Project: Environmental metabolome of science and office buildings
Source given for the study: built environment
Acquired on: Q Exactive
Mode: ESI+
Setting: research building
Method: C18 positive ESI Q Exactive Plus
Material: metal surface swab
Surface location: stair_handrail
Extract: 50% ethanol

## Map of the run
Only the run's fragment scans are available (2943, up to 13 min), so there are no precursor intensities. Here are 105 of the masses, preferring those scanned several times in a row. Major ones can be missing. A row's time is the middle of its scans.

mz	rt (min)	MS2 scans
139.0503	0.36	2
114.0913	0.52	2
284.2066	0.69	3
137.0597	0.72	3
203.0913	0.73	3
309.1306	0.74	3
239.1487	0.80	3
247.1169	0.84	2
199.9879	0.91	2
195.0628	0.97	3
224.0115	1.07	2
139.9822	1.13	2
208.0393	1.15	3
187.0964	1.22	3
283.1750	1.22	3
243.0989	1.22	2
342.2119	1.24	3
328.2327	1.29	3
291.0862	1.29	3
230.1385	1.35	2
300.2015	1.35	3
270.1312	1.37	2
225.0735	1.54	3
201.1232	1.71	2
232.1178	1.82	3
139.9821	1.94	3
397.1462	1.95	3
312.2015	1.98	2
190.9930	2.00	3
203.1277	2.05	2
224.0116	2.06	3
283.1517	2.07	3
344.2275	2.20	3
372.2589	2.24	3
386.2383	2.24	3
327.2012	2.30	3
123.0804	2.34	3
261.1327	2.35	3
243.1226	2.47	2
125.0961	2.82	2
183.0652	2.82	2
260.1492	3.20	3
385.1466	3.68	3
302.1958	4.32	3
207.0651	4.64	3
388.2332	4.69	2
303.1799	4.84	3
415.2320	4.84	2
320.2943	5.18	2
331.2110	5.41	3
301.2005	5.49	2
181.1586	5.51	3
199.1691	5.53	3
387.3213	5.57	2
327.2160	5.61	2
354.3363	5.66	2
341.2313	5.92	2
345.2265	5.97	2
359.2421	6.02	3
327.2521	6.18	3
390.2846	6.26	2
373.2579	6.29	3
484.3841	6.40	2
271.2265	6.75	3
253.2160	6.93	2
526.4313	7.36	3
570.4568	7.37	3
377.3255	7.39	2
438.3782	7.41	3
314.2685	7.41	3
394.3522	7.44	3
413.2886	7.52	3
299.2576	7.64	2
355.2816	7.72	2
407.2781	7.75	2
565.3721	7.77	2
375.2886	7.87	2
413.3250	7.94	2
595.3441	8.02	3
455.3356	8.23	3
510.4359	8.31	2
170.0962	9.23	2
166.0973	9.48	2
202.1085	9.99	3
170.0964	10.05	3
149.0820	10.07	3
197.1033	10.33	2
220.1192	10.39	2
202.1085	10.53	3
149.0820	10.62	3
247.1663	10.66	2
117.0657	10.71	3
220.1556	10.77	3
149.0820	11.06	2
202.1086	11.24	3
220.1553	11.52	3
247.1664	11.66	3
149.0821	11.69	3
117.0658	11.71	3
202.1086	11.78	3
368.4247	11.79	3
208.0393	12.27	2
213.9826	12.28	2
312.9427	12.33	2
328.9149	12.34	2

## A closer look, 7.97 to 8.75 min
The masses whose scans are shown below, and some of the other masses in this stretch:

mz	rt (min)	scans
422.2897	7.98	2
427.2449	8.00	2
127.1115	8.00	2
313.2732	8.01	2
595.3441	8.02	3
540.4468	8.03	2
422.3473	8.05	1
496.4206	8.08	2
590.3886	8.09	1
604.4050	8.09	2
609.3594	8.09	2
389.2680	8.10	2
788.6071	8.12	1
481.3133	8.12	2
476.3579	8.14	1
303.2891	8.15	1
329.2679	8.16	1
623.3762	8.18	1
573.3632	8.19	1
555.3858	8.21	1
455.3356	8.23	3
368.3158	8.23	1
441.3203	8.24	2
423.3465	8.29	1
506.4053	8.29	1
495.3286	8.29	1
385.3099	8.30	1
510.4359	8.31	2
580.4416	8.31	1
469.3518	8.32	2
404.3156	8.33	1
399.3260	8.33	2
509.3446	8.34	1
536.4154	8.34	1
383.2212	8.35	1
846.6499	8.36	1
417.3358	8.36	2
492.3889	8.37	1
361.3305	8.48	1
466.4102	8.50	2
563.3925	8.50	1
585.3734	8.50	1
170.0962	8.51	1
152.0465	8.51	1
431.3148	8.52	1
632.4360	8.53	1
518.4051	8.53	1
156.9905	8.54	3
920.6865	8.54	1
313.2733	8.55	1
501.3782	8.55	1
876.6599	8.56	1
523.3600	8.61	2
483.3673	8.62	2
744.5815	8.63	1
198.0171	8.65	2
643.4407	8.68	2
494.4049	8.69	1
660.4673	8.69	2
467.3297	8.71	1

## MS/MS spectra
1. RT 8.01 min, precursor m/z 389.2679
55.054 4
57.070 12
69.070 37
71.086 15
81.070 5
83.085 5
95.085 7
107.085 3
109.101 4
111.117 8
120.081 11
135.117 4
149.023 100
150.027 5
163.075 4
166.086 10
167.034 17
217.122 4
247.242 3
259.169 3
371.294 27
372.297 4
Fragments with one fitting formula: 120.081 C8H10N+, 111.117 C8H15+, 95.085 C7H11+, 83.085 C6H11+, 81.070 C6H9+, 71.086 C5H11+, 69.070 C5H9+, 57.070 C4H9+. Candidate ion formulas, none certain: C24H37O4+, score 0.31. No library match.

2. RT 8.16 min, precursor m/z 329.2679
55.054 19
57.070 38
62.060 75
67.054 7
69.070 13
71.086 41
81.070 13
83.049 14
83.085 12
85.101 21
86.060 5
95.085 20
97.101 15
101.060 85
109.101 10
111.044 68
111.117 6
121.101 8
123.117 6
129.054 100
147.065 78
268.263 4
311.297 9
Likely formula C19H36O4 ([M+H]+, ion C19H37O4+). Confidence 0.94. Likely class: Fatty Acyls.
Peaks: 55.054 C4H7+ | 57.070 C4H9+ | 67.054 C5H7+ | 69.070 C5H9+ | 71.086 C5H11+ | 81.070 C6H9+ | 83.049 C5H7O+ | 83.085 C6H11+ | 85.101 C6H13+ | 95.085 C7H11+ | 97.101 C7H13+ | 101.060 C5H9O2+ | 109.101 C8H13+ | 111.044 C6H7O2+ | 111.117 C8H15+ | 121.101 C9H13+ | 123.117 C9H15+ | 129.054 C6H9O3+ | 147.065 C6H11O4+

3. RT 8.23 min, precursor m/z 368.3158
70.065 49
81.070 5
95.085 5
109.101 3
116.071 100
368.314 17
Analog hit: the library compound | CCCCCCCCCCCCCCCCC(=O)NC(CC(C)C)C(=O)O | [M+H]+ | delta -16.0313 | -CH4. (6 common, 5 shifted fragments) Likely C22H41NO3, observed as [M+H]+.
Peaks: 70.065 C4H8N+ | 81.070 C6H9+ | 95.085 C7H11+ | 109.101 C8H13+ | 116.071 C5H10NO2+ | 368.314 C22H42NO3+ precursor

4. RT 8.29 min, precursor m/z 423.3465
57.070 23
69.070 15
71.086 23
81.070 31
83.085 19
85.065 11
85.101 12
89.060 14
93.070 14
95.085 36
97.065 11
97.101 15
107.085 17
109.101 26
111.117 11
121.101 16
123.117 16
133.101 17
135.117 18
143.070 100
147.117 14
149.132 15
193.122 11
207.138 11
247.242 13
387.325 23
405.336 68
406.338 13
Best ion formula, uncertain: C26H47O4+. Confidence 0.88.
Peaks: 57.070 C4H9+ | 69.070 C5H9+ | 71.086 C5H11+ | 81.070 C6H9+ | 83.085 C6H11+ | 85.065 C5H9O+ | 85.101 C6H13+ | 93.070 C7H9+ | 95.085 C7H11+ | 97.065 C6H9O+ | 97.101 C7H13+ | 107.085 C8H11+ | 109.101 C8H13+ | 111.117 C8H15+ | 121.101 C9H13+ | 123.117 C9H15+ | 133.101 C10H13+ | 135.117 C10H15+ | 143.070 C7H11O3+ | 147.117 C11H15+ | 149.132 C11H17+ | 193.122 C12H17O2+ | 207.138 C13H19O2+ | 247.242 C18H31+ | 387.325 C26H43O2+ | 405.336 C26H45O3+

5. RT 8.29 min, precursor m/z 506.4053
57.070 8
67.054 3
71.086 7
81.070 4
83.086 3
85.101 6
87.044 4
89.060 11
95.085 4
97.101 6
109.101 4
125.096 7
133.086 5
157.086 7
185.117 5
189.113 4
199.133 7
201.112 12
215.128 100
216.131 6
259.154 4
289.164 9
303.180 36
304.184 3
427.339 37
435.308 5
Fragments with one fitting formula: 157.086 C8H13O3+, 133.086 C6H13O3+, 125.096 C8H13O+, 97.101 C7H13+, 89.060 C4H9O2+, 85.101 C6H13+, 71.086 C5H11+, 57.070 C4H9+. Formula: undetermined. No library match.

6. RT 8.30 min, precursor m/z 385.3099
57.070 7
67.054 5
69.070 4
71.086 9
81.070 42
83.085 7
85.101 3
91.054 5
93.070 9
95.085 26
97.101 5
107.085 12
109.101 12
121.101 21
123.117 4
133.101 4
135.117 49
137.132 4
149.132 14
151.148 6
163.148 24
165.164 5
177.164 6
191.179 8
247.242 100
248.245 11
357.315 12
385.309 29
Best ion formula, uncertain: C26H41O2+. Confidence 0.83.
Peaks: 57.070 C4H9+ | 67.054 C5H7+ | 69.070 C5H9+ | 71.086 C5H11+ | 81.070 C6H9+ | 83.085 C6H11+ | 91.054 C7H7+ | 93.070 C7H9+ | 95.085 C7H11+ | 97.101 C7H13+ | 107.085 C8H11+ | 109.101 C8H13+ | 121.101 C9H13+ | 123.117 C9H15+ | 135.117 C10H15+ | 137.132 C10H17+ | 149.132 C11H17+ | 151.148 C11H19+ | 163.148 C12H19+ | 165.164 C12H21+ | 177.164 C13H21+ | 191.179 C14H23+ | 247.242 C18H31+ | 357.315 C25H41O+ | 385.309 C26H41O2+ precursor

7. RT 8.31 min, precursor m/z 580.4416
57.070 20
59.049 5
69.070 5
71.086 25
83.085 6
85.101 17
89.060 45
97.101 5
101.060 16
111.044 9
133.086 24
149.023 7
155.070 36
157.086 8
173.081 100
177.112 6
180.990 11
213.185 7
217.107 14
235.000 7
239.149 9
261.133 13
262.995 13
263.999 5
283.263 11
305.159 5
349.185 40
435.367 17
Likely formula C30H58O9 ([M+NH4]+, ion C30H62NO9+). Confidence 0.96. Likely class: Fatty Acyls.
Chance of each structure for C30H58O9 [M+NH4]+: CCCCCCCCCCCCCCOCCOCCOCCOCCOCCOC(=O)CCCCC(=O)O (in silico): 20% | none of these: 80%
Peaks: 57.070 C4H9+ | 59.049 C3H7O+ | 69.070 C5H9+ | 71.086 C5H11+ | 83.085 C6H11+ | 85.101 C6H13+ | 89.060 C4H9O2+ | 97.101 C7H13+ | 101.060 C5H9O2+ | 111.044 C6H7O2+ | 133.086 C6H13O3+ | 149.023 C8H5O3+ | 155.070 C8H11O3+ | 157.086 C8H13O3+ | 173.081 C8H13O4+ | 177.112 C8H17O4+ | 213.185 C13H25O2+ | 217.107 C10H17O5+ | 239.149 C10H23O6+ | 261.133 C12H21O6+ | 283.263 C18H35O2+ | 305.159 C14H25O7+ | 435.367 C24H51O6+

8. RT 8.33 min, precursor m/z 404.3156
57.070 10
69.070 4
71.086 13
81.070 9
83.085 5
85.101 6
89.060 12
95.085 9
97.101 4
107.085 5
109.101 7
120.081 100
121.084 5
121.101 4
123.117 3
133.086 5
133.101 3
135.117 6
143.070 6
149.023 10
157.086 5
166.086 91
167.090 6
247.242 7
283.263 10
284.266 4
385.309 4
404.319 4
[M+H]+ of C25H41NO3; probably Phe-C16:0, CCCCCCCCCCCCCCCC(=O)NC(Cc1ccccc1)C(=O)O or a near isomer. Confidence 0.81. Likely class: Carboxylic acids and derivatives.
Peaks: 57.070 C4H9+ | 69.070 C5H9+ | 71.086 C5H11+ | 81.070 C6H9+ | 83.085 C6H11+ | 85.101 C6H13+ | 95.085 C7H11+ | 97.101 C7H13+ | 107.085 C8H11+ | 109.101 C8H13+ | 120.081 C8H10N+ | 135.117 C10H15+ | 143.070 C7H11O3+ | 149.023 C8H5O3+ | 157.086 C8H13O3+ | 166.086 C9H12NO2+ | 247.242 C18H31+ | 283.263 C18H35O2+ | 404.319 C25H42NO3+ precursor

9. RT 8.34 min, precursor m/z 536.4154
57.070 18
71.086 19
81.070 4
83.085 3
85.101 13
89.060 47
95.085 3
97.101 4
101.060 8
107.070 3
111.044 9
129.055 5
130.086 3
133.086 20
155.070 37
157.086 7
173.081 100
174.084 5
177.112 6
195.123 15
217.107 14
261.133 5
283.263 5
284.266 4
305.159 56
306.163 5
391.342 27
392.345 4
Likely formula C28H54O8 ([M+NH4]+, ion C28H58NO8+). Confidence 0.99. Likely class: Fatty Acyls.
Chance of each structure for C28H54O8 [M+NH4]+: CCCCCCCCCCCCCCOCCOCCOCCOCCOC(=O)CCCCC(=O)O (in silico): 18% | none of these: 82%
Peaks: 57.070 C4H9+ | 71.086 C5H11+ | 85.101 C6H13+ | 97.101 C7H13+ | 101.060 C5H9O2+ | 111.044 C6H7O2+ | 129.055 C6H9O3+ | 155.070 C8H11O3+ | 157.086 C8H13O3+ | 173.081 C8H13O4+ | 195.123 C8H19O5+ | 217.107 C10H17O5+ | 261.133 C12H21O6+ | 283.263 C18H35O2+ | 391.342 C22H47O5+

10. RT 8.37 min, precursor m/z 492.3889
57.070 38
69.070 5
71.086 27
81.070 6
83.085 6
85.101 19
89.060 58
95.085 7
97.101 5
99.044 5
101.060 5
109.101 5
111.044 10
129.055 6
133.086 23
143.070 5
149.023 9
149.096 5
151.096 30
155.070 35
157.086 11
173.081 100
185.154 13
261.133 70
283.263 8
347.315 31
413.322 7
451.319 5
Likely formula C26H50O7 ([M+NH4]+, ion C26H54NO7+). Confidence 0.97.
Chance of each structure for C26H50O7 [M+NH4]+: CCCCCCCCCCCCCCOCCOCCOCCOC(=O)CCCCC(=O)O (in silico): 16% | none of these: 84%
Peaks: 57.070 C4H9+ | 69.070 C5H9+ | 71.086 C5H11+ | 81.070 C6H9+ | 83.085 C6H11+ | 85.101 C6H13+ | 95.085 C7H11+ | 97.101 C7H13+ | 99.044 C5H7O2+ | 101.060 C5H9O2+ | 109.101 C8H13+ | 111.044 C6H7O2+ | 129.055 C6H9O3+ | 143.070 C7H11O3+ | 149.023 C8H5O3+ | 149.096 C10H13O+ | 151.096 C6H15O4+ | 155.070 C8H11O3+ | 157.086 C8H13O3+ | 173.081 C8H13O4+ | 185.154 C11H21O2+ | 261.133 C12H21O6+ | 283.263 C18H35O2+ | 347.315 C20H43O4+

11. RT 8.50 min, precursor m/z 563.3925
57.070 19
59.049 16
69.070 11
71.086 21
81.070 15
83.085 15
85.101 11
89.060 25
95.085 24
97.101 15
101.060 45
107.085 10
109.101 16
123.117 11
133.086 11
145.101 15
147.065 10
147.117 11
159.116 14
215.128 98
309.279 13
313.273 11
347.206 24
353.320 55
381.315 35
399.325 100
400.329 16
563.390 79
Candidate ion formulas, none certain: C33H55O7+, score 0.52. Top candidate: [M+H]+ of C33H54O7. Assuming C33H55O7+: assigned ions: 399.325 C27H43O2+, 381.315 C27H41O+, 353.320 C26H41+, 347.206 C17H31O7+, 313.273 C19H37O3+, 309.279 C20H37O2+, 215.128 C11H19O4+, 159.116 C12H15+, 147.117 C11H15+, 147.065 C6H11O4+, 145.101 C11H13+, 123.117 C9H15+, 109.101 C8H13+, 107.085 C8H11+, 101.060 C5H9O2+, 97.101 C7H13+, 95.085 C7H11+, 85.101 C6H13+, 83.085 C6H11+, 81.070 C6H9+, 71.086 C5H11+, 69.070 C5H9+, 59.049 C3H7O+, 57.070 C4H9+. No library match.

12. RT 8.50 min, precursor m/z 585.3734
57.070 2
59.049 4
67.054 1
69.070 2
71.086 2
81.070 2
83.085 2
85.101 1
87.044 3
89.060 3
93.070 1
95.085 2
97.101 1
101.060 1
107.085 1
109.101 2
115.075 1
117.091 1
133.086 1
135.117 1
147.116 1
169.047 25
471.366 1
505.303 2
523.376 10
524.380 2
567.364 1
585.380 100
Fragments with one fitting formula: 109.101 C8H13+, 101.060 C5H9O2+, 95.085 C7H11+, 89.060 C4H9O2+, 87.044 C4H7O2+, 83.085 C6H11+, 81.070 C6H9+, 71.086 C5H11+, 69.070 C5H9+, 59.049 C3H7O+, 57.070 C4H9+. Formula: undetermined. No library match.

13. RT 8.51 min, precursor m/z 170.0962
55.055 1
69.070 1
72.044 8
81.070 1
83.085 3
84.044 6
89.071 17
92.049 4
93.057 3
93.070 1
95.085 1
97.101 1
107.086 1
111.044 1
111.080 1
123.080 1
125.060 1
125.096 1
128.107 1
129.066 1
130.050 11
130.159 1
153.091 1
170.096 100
Ion formula C12H12N+; adduct and structure open.

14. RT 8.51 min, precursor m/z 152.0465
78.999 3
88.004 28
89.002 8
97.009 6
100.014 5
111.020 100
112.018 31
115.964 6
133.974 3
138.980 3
Candidate ion formulas, none certain: C9H7NNa+, score 0.08. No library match.

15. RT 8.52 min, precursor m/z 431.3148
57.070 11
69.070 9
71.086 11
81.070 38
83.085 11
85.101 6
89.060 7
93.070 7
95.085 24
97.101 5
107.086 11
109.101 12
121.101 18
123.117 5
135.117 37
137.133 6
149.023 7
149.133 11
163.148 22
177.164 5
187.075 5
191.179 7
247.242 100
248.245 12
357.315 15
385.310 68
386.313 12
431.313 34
Best ion formula, uncertain: C27H43O4+. Confidence 0.76.
Peaks: 57.070 C4H9+ | 69.070 C5H9+ | 71.086 C5H11+ | 81.070 C6H9+ | 83.085 C6H11+ | 85.101 C6H13+ | 93.070 C7H9+ | 95.085 C7H11+ | 97.101 C7H13+ | 107.086 C8H11+ | 109.101 C8H13+ | 121.101 C9H13+ | 123.117 C9H15+ | 135.117 C10H15+ | 137.133 C10H17+ | 149.023 C8H5O3+ | 149.133 C11H17+ | 163.148 C12H19+ | 177.164 C13H21+ | 187.075 C12H11O2+ | 191.179 C14H23+ | 247.242 C18H31+ | 357.315 C25H41O+ | 385.310 C26H41O2+ | 431.313 C27H43O4+ precursor

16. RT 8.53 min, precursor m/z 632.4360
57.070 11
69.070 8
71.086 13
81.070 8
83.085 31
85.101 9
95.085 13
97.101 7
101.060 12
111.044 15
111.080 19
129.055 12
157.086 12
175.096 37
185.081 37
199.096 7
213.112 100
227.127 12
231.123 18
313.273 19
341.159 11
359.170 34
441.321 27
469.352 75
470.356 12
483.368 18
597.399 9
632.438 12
Best ion formula, uncertain: C33H62NO10+. Confidence 0.56.
Peaks: 57.070 C4H9+ | 69.070 C5H9+ | 71.086 C5H11+ | 81.070 C6H9+ | 83.085 C6H11+ | 85.101 C6H13+ | 95.085 C7H11+ | 97.101 C7H13+ | 101.060 C5H9O2+ | 111.044 C6H7O2+ | 111.080 C7H11O+ | 129.055 C6H9O3+ | 157.086 C8H13O3+ | 175.096 C8H15O4+ | 185.081 C9H13O4+ | 199.096 C10H15O4+ | 213.112 C11H17O4+ | 227.127 C12H19O4+ | 231.123 C11H19O5+ | 313.273 C19H37O3+ | 341.159 C17H25O7+ | 359.170 C17H27O8+ | 441.321 C25H45O6+ | 469.352 C27H49O6+ | 483.368 C28H51O6+ | 597.399 C33H57O9+ | 632.438 C33H62NO10+ precursor

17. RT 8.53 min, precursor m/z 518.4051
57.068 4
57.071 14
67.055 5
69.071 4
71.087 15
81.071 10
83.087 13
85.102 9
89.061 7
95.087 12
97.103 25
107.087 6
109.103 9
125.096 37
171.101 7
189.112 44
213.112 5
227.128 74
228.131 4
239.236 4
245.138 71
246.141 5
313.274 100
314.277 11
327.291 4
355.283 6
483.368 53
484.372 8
Best ion formula, uncertain: C28H56NO7+.
Peaks: 125.096 C8H13O+ | 171.101 C9H15O3+ | 189.112 C9H17O4+ | 213.112 C11H17O4+ | 227.128 C12H19O4+ | 245.138 C12H21O5+ | 313.274 C19H37O3+ | 355.283 C21H39O4+ | 483.368 C28H51O6+

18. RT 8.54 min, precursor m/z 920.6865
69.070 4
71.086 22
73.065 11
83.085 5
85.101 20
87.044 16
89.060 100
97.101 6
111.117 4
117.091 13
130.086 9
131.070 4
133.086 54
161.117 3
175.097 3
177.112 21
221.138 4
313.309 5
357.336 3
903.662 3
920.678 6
Tentatively CCCCCCCCCCCCCCCCOCCOCCOCCOCCOCCOCCOCCOCCOCCOCCOCCOCCOCCOCCOCCO or a related isomer (C46H94O16, [M+NH4]+). Confidence 0.51. Likely class: Organooxygen compounds.
Chance of each structure for C46H94O16 [M+NH4]+: CCCCCCCCCCCCCCCCOCCOCCOCCOCCOCCOCCOCCOCCOCCOCCOCCOCCOCCOCCOCCO: 37% | none of these: 63%
Peaks: 71.086 C5H11+ | 73.065 C4H9O+ | 83.085 C6H11+ | 85.101 C6H13+ | 87.044 C4H7O2+ | 89.060 C4H9O2+ | 97.101 C7H13+ | 117.091 C6H13O2+ | 131.070 C6H11O3+ | 133.086 C6H13O3+ | 177.112 C8H17O4+ | 313.309 C20H41O2+ | 920.678 C46H98NO16+ precursor

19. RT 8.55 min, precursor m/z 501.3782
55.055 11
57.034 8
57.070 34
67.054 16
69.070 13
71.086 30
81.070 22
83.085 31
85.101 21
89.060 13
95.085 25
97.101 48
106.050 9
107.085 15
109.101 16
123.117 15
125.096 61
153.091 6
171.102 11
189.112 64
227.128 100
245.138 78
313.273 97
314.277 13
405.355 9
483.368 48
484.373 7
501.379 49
Best ion formula, uncertain: C28H53O7+.
Peaks: 55.055 C4H7+ | 57.034 C3H5O+ | 57.070 C4H9+ | 67.054 C5H7+ | 69.070 C5H9+ | 71.086 C5H11+ | 81.070 C6H9+ | 83.085 C6H11+ | 85.101 C6H13+ | 95.085 C7H11+ | 97.101 C7H13+ | 107.085 C8H11+ | 109.101 C8H13+ | 123.117 C9H15+ | 125.096 C8H13O+ | 153.091 C9H13O2+ | 171.102 C9H15O3+ | 189.112 C9H17O4+ | 227.128 C12H19O4+ | 245.138 C12H21O5+ | 313.273 C19H37O3+ | 483.368 C28H51O6+ | 501.379 C28H53O7+ precursor

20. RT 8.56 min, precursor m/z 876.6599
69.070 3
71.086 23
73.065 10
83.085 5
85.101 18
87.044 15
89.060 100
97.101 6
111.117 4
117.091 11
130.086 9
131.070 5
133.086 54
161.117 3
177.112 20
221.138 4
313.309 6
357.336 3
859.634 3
Tentatively CCCCCCCCCCCCCCCCOCCOCCOCCOCCOCCOCCOCCOCCOCCOCCOCCOCCOCCOCCO or a related isomer (C44H90O15, [M+NH4]+). Confidence 0.52. Likely class: Organooxygen compounds.
Chance of each structure for C44H90O15 [M+NH4]+: CCCCCCCCCCCCCCCCOCCOCCOCCOCCOCCOCCOCCOCCOCCOCCOCCOCCOCCOCCO: 43% | none of these: 57%
Peaks: 71.086 C5H11+ | 73.065 C4H9O+ | 83.085 C6H11+ | 85.101 C6H13+ | 87.044 C4H7O2+ | 89.060 C4H9O2+ | 97.101 C7H13+ | 117.091 C6H13O2+ | 131.070 C6H11O3+ | 133.086 C6H13O3+ | 177.112 C8H17O4+ | 313.309 C20H41O2+

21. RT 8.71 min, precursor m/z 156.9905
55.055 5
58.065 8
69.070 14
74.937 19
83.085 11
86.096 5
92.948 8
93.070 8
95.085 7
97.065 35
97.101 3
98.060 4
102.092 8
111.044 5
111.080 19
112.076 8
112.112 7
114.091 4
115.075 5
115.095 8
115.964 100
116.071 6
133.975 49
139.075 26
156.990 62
Likely inorganic or metal-containing ion. A better scan would help confirm this. Confidence 0.78.

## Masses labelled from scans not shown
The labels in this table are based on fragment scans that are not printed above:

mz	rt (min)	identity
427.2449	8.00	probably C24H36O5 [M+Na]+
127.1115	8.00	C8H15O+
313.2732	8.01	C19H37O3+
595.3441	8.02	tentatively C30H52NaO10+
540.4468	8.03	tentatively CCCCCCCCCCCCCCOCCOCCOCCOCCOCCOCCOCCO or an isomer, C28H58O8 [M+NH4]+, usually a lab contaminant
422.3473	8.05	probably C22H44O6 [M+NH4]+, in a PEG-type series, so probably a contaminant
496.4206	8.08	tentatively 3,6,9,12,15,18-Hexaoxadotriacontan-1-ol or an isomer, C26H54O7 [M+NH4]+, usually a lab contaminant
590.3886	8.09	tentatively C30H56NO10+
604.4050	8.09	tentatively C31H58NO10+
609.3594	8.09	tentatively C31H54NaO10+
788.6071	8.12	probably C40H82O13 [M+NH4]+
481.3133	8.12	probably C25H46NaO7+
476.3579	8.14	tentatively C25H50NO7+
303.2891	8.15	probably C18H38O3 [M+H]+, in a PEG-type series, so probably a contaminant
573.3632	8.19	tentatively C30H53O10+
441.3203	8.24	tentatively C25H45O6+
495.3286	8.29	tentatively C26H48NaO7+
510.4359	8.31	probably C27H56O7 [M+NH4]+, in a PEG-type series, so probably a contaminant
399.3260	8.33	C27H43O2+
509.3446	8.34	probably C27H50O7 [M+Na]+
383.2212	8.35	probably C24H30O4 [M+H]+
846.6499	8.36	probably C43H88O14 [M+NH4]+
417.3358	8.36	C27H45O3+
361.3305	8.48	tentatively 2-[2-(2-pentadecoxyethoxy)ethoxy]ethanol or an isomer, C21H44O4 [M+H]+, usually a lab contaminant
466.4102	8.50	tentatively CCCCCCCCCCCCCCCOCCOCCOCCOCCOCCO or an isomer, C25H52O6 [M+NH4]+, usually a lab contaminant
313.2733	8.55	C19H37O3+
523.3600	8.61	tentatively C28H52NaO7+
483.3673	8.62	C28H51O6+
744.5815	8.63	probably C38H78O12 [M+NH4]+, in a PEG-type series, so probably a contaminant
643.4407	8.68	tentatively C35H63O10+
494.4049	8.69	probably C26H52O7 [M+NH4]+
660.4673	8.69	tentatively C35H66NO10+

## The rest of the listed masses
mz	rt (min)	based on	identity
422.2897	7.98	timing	probably [M+NH4]+ of the molecule that gives 427.2449 (C24H36O5)
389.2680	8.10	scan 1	unknown
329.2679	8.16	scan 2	probably C19H36O4 [M+H]+
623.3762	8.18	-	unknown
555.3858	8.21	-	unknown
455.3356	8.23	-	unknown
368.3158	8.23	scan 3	probably C22H41NO3 [M+H]+
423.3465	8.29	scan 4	tentatively C26H47O4+
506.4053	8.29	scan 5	unknown
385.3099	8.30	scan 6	tentatively C26H41O2+
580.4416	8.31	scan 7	probably C30H58O9 [M+NH4]+
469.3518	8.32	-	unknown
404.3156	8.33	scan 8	likely Phe-C16:0 or an isomer, C25H41NO3 [M+H]+
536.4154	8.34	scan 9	probably C28H54O8 [M+NH4]+
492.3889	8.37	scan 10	probably C26H50O7 [M+NH4]+
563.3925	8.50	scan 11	unknown
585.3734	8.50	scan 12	unknown
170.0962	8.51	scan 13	probably C12H12N+
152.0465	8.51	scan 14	unknown
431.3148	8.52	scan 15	tentatively C27H43O4+
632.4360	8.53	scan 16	tentatively C33H62NO10+
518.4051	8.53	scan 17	tentatively C28H56NO7+
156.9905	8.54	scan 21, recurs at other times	probably an inorganic or metal-containing ion (perhaps background, or a peak's tail)
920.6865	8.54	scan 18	tentatively CCCCCCCCCCCCCCCCOCCOCCOCCOCCOCCOCCOCCOCCOCCOCCOCCOCCOCCOCCOCCO or an isomer, C46H94O16 [M+NH4]+, usually a lab contaminant
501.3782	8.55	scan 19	tentatively C28H53O7+
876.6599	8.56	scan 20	tentatively CCCCCCCCCCCCCCCCOCCOCCOCCOCCOCCOCCOCCOCCOCCOCCOCCOCCOCCOCCO or an isomer, C44H90O15 [M+NH4]+, usually a lab contaminant
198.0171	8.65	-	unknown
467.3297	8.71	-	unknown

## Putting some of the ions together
- At 8.00 min, 2 masses probably come from one molecule, C24H36O5: 427.2449 [M+Na]+ and 422.2897 [M+NH4]+.